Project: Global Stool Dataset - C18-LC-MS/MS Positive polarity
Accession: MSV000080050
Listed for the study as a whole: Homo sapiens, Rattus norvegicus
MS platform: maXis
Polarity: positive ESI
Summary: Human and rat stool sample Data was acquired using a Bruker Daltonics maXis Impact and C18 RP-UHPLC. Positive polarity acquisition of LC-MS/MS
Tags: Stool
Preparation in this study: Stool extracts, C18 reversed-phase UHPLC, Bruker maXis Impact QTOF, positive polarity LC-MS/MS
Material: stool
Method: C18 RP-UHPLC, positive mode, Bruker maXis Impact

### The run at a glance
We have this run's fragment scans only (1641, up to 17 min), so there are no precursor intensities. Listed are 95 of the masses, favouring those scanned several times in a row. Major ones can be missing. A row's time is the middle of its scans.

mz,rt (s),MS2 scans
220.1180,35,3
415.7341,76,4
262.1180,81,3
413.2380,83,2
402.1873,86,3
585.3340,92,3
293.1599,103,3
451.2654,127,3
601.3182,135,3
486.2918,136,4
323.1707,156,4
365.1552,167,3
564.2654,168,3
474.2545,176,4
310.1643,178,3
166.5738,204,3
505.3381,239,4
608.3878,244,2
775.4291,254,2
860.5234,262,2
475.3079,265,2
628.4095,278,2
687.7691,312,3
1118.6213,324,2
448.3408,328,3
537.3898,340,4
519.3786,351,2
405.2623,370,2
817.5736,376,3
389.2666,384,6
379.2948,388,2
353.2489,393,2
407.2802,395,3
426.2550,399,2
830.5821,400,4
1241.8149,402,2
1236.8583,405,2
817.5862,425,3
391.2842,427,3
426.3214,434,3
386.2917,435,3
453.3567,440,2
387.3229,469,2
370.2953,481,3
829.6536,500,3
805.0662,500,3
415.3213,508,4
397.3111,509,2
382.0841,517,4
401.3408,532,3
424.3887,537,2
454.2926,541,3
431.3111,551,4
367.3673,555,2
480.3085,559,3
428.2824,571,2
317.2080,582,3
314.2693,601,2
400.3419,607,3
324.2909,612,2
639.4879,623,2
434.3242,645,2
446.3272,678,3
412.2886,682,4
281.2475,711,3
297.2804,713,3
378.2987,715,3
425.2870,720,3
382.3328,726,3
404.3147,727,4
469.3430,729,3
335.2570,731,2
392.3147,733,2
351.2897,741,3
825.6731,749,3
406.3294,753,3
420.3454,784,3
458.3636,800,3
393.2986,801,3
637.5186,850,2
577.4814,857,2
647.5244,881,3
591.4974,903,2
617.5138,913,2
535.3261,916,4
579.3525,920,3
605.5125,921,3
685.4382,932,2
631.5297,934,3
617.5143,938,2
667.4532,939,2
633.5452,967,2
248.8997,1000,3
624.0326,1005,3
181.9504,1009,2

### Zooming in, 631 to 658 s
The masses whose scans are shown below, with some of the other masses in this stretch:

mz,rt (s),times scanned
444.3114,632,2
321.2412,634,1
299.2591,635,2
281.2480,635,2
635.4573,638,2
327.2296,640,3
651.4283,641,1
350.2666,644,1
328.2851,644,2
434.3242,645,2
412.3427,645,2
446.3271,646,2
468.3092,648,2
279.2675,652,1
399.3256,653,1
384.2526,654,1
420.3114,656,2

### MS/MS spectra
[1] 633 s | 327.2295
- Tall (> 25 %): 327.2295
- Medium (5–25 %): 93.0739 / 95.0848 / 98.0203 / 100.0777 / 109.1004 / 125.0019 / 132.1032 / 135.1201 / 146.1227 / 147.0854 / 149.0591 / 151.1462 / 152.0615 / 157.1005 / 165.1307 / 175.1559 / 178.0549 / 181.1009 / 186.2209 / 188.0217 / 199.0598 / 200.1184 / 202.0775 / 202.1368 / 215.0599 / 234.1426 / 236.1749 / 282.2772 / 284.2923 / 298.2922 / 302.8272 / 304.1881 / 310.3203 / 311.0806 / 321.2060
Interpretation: Tentative composition C20H32NaO2+. A better scan would help confirm this. Some main peaks are unassigned, so the spectrum may be mixed.

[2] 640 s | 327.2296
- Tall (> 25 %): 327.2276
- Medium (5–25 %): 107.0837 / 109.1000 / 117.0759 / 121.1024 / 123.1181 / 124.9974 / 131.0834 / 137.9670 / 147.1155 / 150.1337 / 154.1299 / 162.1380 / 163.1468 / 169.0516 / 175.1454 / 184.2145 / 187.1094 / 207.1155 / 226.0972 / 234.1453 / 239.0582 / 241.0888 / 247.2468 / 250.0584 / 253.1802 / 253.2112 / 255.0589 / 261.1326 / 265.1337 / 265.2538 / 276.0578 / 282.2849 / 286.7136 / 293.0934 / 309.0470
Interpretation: Composition C20H32NaO2+; not identified further. Another ion of the same compound would help confirm this.

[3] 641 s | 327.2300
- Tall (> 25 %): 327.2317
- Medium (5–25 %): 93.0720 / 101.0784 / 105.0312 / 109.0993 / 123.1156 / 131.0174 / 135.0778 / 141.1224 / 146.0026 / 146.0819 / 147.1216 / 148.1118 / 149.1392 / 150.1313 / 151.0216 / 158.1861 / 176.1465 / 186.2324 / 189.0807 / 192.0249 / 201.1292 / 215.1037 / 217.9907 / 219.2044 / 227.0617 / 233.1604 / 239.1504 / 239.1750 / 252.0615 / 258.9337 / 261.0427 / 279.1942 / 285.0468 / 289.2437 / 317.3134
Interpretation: Tentative composition C20H32NaO2+. A better scan would help confirm this.

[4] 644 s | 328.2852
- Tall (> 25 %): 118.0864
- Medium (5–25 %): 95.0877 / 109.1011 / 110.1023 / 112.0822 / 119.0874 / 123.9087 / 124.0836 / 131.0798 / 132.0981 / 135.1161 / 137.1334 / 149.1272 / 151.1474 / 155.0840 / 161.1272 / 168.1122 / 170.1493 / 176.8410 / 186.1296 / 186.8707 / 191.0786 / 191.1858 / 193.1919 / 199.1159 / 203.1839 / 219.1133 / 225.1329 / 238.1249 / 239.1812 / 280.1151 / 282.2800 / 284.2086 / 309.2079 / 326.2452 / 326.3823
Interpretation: Tentatively Val-C14:0, CCCCCCCCCCCCCC(=O)NC(C(=O)O)C(C)C or a related isomer (C19H37NO3, [M+H]+).
Peak assignments: 282.2800 C18H36NO+ (loss of CH2O2); 151.1474 C11H19+ (loss of C8H19NO3); 137.1334 C10H17+ (loss of C9H21NO3); 135.1161 C10H15+; 118.0864 C5H12NO2+; 109.1011 C8H13+
Possible structures for C19H37NO3 [M+H]+ (probability): Val-C14:0, CCCCCCCCCCCCCC(=O)NC(C(=O)O)C(C)C, p=0.15; other, p=0.85

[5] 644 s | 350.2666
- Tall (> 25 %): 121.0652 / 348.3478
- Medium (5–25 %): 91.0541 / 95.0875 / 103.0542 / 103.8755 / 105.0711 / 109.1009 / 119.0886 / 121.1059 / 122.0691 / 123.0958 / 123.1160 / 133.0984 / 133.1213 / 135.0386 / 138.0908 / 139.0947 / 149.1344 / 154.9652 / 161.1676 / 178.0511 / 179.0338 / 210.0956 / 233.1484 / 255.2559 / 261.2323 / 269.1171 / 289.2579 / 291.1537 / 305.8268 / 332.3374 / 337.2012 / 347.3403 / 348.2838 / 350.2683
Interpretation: Appears at about the same time as scan 4, and together they fit one molecule, C19H37NO3, as [M+H]+ there and [M+Na]+ here. Tentatively Val-C14:0, CCCCCCCCCCCCCC(=O)NC(C(=O)O)C(C)C or a related isomer (C19H37NO3, [M+Na]+). Another ion of the same compound would help confirm this.
Peak assignments: 350.2683 C19H37NNaO3+ (precursor); 138.0908 C8H12NO+; 133.1213 C7H17O2+; 123.1160 C9H15+; 121.0652 C8H9O+; 109.1009 C8H13+; 105.0711 C8H9+; 103.0542 C8H7+; 91.0541 C7H7+

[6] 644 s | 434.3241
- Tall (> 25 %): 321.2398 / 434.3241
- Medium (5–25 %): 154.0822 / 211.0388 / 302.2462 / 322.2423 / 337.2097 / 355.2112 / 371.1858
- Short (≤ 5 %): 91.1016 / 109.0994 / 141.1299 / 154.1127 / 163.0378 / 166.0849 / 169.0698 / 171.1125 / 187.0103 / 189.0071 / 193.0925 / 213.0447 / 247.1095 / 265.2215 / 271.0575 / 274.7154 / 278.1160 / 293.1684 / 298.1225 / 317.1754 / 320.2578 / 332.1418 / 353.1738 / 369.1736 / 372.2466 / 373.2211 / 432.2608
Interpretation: Tentative composition C26H44NO4+. A better scan would help confirm this.

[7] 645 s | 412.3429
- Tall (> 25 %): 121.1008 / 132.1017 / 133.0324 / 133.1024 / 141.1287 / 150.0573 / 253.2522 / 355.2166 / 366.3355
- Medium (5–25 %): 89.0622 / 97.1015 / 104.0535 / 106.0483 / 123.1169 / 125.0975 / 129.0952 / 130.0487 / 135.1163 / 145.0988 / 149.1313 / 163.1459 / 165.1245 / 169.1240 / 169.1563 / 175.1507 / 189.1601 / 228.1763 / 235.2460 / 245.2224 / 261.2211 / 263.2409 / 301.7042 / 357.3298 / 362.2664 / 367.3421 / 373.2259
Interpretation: Tentative composition C24H46NO4+. Some main peaks are unassigned, so the spectrum may be mixed.

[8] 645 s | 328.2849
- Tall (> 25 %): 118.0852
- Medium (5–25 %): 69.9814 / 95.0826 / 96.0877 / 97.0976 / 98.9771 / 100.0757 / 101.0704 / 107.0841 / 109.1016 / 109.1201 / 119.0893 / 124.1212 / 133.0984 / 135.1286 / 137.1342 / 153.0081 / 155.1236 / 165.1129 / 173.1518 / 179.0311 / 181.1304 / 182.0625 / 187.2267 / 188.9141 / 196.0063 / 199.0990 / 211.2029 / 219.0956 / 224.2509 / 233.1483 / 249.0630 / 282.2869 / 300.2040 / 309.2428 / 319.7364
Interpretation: Tentatively Val-C14:0, CCCCCCCCCCCCCC(=O)NC(C(=O)O)C(C)C or a related isomer (C19H37NO3, [M+H]+). Likely class: Carboxylic acids and derivatives.
Peak assignments: 173.1518 C10H21O2+ (loss of C9H17NO); 118.0852 C5H12NO2+; 109.1016 C8H13+; 107.0841 C8H11+; 100.0757 C5H10NO+
Possible structures for C19H37NO3 [M+H]+ (probability): Val-C14:0, CCCCCCCCCCCCCC(=O)NC(C(=O)O)C(C)C, p=0.45; other, p=0.55

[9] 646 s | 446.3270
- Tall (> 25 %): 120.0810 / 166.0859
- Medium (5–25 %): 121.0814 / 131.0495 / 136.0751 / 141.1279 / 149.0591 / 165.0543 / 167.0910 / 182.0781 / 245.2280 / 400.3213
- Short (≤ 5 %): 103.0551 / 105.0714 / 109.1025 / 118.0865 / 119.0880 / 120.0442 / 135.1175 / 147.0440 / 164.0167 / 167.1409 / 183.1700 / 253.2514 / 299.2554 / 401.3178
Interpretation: Composition C27H44NO4+; not identified further.
Peak assignments: 400.3213 C26H42NO2+ (loss of CH2O2); 245.2280 C18H29+; 166.0859 C9H12NO2+; 165.0543 C9H9O3+; 149.0591 C9H9O2+; 141.1279 C9H17O+; 136.0751 C8H10NO+; 131.0495 C9H7O+; 120.0810 C8H10N+; 103.0551 C8H7+

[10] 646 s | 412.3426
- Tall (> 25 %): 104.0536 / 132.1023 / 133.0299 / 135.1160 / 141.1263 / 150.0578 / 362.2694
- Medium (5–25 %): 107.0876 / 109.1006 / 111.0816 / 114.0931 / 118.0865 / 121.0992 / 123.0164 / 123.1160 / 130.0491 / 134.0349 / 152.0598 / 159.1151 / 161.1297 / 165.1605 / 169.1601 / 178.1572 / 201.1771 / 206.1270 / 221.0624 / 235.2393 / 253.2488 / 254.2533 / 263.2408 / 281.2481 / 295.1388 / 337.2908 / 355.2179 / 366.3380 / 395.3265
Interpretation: Tentative composition C24H46NO4+. Some main peaks are unassigned, so the spectrum may be mixed.

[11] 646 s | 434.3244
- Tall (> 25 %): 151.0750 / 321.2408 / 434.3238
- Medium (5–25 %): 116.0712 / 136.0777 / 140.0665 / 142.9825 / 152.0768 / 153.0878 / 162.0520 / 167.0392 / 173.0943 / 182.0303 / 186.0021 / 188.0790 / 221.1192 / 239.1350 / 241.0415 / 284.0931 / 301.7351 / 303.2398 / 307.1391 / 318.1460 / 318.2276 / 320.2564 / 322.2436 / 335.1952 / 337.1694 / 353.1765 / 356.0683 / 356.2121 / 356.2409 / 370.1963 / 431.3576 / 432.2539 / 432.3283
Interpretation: Tentative composition C26H44NO4+. A better scan would help confirm this.

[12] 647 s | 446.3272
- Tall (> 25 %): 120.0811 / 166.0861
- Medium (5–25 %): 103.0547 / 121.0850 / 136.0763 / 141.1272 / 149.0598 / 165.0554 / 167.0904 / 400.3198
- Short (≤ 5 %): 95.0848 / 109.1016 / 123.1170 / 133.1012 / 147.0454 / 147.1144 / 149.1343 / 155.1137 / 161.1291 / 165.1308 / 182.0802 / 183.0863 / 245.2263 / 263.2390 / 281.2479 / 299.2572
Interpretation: Composition C27H44NO4+; not identified further.
Peak assignments: 400.3198 C26H42NO2+ (loss of CH2O2); 299.2572 C18H35O3+ (loss of C9H9NO); 182.0802 C9H12NO3+; 166.0861 C9H12NO2+; 165.0554 C9H9O3+; 149.0598 C9H9O2+; 141.1272 C9H17O+; 136.0763 C8H10NO+; 120.0811 C8H10N+; 103.0547 C8H7+

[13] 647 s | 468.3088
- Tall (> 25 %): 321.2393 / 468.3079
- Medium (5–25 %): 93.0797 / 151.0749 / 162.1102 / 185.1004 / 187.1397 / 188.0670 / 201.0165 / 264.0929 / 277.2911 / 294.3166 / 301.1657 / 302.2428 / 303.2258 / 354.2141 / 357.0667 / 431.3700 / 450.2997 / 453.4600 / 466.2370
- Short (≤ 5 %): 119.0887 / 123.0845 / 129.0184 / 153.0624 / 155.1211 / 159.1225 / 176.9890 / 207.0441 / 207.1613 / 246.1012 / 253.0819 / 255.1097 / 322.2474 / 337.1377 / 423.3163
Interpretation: Tentative composition C27H43NNaO4+. Another ion of the same compound would help confirm this.
Peak assignments: 468.3079 C27H43NNaO4+ (precursor); 450.2997 C27H41NNaO3+ (loss of H2O); 302.2428 C18H33NNaO+ (loss of C9H10O3); 294.3166 C20H40N+ (loss of C7H3NaO4); 277.2911 C20H37+ (loss of C7H6NNaO4); 253.0819 C14H14NaO3+; 188.0670 C9H11NNaO2+; 151.0749 C9H11O2+; 129.0184 C5H5O4+

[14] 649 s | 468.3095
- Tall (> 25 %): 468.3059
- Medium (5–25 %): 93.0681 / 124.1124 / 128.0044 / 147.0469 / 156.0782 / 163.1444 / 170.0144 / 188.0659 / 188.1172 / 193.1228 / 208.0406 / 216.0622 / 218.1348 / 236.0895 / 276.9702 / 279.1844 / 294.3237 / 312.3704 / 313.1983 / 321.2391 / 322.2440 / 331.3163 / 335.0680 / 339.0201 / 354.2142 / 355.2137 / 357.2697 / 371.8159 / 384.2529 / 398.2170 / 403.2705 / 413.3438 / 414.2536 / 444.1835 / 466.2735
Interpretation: Tentative composition C27H43NNaO4+. Another ion of the same compound would help confirm this.

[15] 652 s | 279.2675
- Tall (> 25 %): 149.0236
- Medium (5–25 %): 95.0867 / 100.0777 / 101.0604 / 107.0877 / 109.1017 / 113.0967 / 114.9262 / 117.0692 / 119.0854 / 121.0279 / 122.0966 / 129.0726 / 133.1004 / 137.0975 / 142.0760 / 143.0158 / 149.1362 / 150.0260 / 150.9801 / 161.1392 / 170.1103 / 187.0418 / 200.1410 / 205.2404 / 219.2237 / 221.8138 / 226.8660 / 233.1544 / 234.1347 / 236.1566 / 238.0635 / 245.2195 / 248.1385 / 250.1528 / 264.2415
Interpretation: Fragments with one fitting formula: 109.1017 C8H13+, 95.0867 C7H11+.

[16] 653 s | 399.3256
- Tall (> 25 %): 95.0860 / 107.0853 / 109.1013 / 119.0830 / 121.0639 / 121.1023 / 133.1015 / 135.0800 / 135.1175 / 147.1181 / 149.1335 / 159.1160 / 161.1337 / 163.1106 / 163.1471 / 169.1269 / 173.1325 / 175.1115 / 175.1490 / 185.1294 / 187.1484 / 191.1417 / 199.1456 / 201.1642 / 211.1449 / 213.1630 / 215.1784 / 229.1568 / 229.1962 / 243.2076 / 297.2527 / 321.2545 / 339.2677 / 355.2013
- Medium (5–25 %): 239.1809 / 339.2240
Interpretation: Fragments with one fitting formula: 173.1325 C13H17+, 149.1335 C11H17+, 135.1175 C10H15+, 133.1015 C10H13+, 121.1023 C9H13+, 109.1013 C8H13+, 107.0853 C8H11+, 95.0860 C7H11+.

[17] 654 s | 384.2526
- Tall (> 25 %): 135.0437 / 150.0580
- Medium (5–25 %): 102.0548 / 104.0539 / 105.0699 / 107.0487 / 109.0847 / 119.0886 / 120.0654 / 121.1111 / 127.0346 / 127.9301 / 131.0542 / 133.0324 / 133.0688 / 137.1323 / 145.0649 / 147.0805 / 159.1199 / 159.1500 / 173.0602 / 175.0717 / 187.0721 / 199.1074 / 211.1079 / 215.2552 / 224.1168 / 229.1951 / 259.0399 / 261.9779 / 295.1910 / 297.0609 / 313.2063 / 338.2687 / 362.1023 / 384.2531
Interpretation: Tentative composition C24H34NO3+.
Peak assignments: 384.2531 C24H34NO3+ (precursor); 229.1951 C17H25+ (loss of C7H9NO3); 173.0602 C11H9O2+; 147.0805 C10H11O+; 145.0649 C10H9O+; 137.1323 C10H17+; 135.0437 C8H7O2+; 120.0654 C4H10NO3+; 107.0487 C7H7O+; 105.0699 C8H9+; 102.0548 C4H8NO2+
Possible structures for C24H33NO3 [M+H]+ (probability): guineensine, CC(C)CNC(=O)C=CC=CCCCCCCC=Cc1ccc2c(c1)OCO2, p=0.28; other, p=0.72

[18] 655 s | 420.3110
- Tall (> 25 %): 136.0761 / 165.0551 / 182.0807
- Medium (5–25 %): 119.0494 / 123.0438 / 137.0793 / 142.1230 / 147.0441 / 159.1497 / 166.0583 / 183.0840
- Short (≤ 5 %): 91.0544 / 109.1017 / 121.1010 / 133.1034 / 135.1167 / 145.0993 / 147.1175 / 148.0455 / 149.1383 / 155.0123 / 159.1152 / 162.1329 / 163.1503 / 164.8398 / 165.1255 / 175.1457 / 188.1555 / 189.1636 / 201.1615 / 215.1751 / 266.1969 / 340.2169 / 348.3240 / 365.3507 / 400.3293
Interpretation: Level 3: C25H41NO4 | [M+H]+ | Tyr-C16:0 or isomer | CCCCCCCCCCCCCCCC(=O)NC(Cc1ccc(O)cc1)C(=O)O Chain isomers are possible.
Peak assignments: 182.0807 C9H12NO3+; 165.0551 C9H9O3+; 147.0441 C9H7O2+; 136.0761 C8H10NO+; 123.0438 C7H7O2+; 119.0494 C8H7O+; 109.1017 C8H13+; 91.0544 C7H7+

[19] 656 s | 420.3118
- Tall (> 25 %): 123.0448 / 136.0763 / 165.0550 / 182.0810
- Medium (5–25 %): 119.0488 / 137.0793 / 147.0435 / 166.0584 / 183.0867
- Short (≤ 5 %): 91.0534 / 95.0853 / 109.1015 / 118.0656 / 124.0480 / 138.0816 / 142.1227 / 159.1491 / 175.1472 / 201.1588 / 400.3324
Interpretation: [M+H]+, C25H41NO4, C(C)CCCCCCCCCCCCCC(=O)NC(Cc1ccc(O)cc1)C(=O)O, Tyr-C16:0 [level 2] The spectrum does not place double bonds or branches.
Peak assignments: 182.0810 C9H12NO3+; 165.0550 C9H9O3+; 147.0435 C9H7O2+; 136.0763 C8H10NO+; 123.0448 C7H7O2+; 119.0488 C8H7O+; 109.1015 C8H13+; 95.0853 C7H11+; 91.0534 C7H7+

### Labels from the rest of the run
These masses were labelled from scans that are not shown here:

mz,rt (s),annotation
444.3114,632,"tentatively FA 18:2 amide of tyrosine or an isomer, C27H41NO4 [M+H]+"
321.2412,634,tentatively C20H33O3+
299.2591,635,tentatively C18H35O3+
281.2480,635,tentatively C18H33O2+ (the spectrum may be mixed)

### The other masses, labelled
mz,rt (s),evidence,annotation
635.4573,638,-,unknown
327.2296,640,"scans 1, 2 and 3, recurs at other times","tentatively C20H32NaO2+ (the spectrum may be mixed) (perhaps background, or a peak's tail)"
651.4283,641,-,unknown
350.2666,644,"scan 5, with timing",probably [M+Na]+ of the molecule that gives 328.2851 (tentatively Val-C14:0 or an isomer)
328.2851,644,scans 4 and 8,"tentatively Val-C14:0 or an isomer, C19H37NO3 [M+H]+"
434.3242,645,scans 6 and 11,tentatively C26H44NO4+
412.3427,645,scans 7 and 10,tentatively C24H46NO4+ (the spectrum may be mixed)
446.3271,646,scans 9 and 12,C27H44NO4+
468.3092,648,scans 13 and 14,tentatively C27H43NNaO4+
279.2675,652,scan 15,unknown
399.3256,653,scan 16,unknown
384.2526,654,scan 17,tentatively C24H34NO3+
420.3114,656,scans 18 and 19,"putatively Tyr-C16:0 or an isomer, C25H41NO4 [M+H]+"

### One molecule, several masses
- At 644 s, 2 masses probably come from one molecule, tentatively Val-C14:0 or an isomer (C19H37NO3): 328.2851 [M+H]+ and 350.2666 [M+Na]+.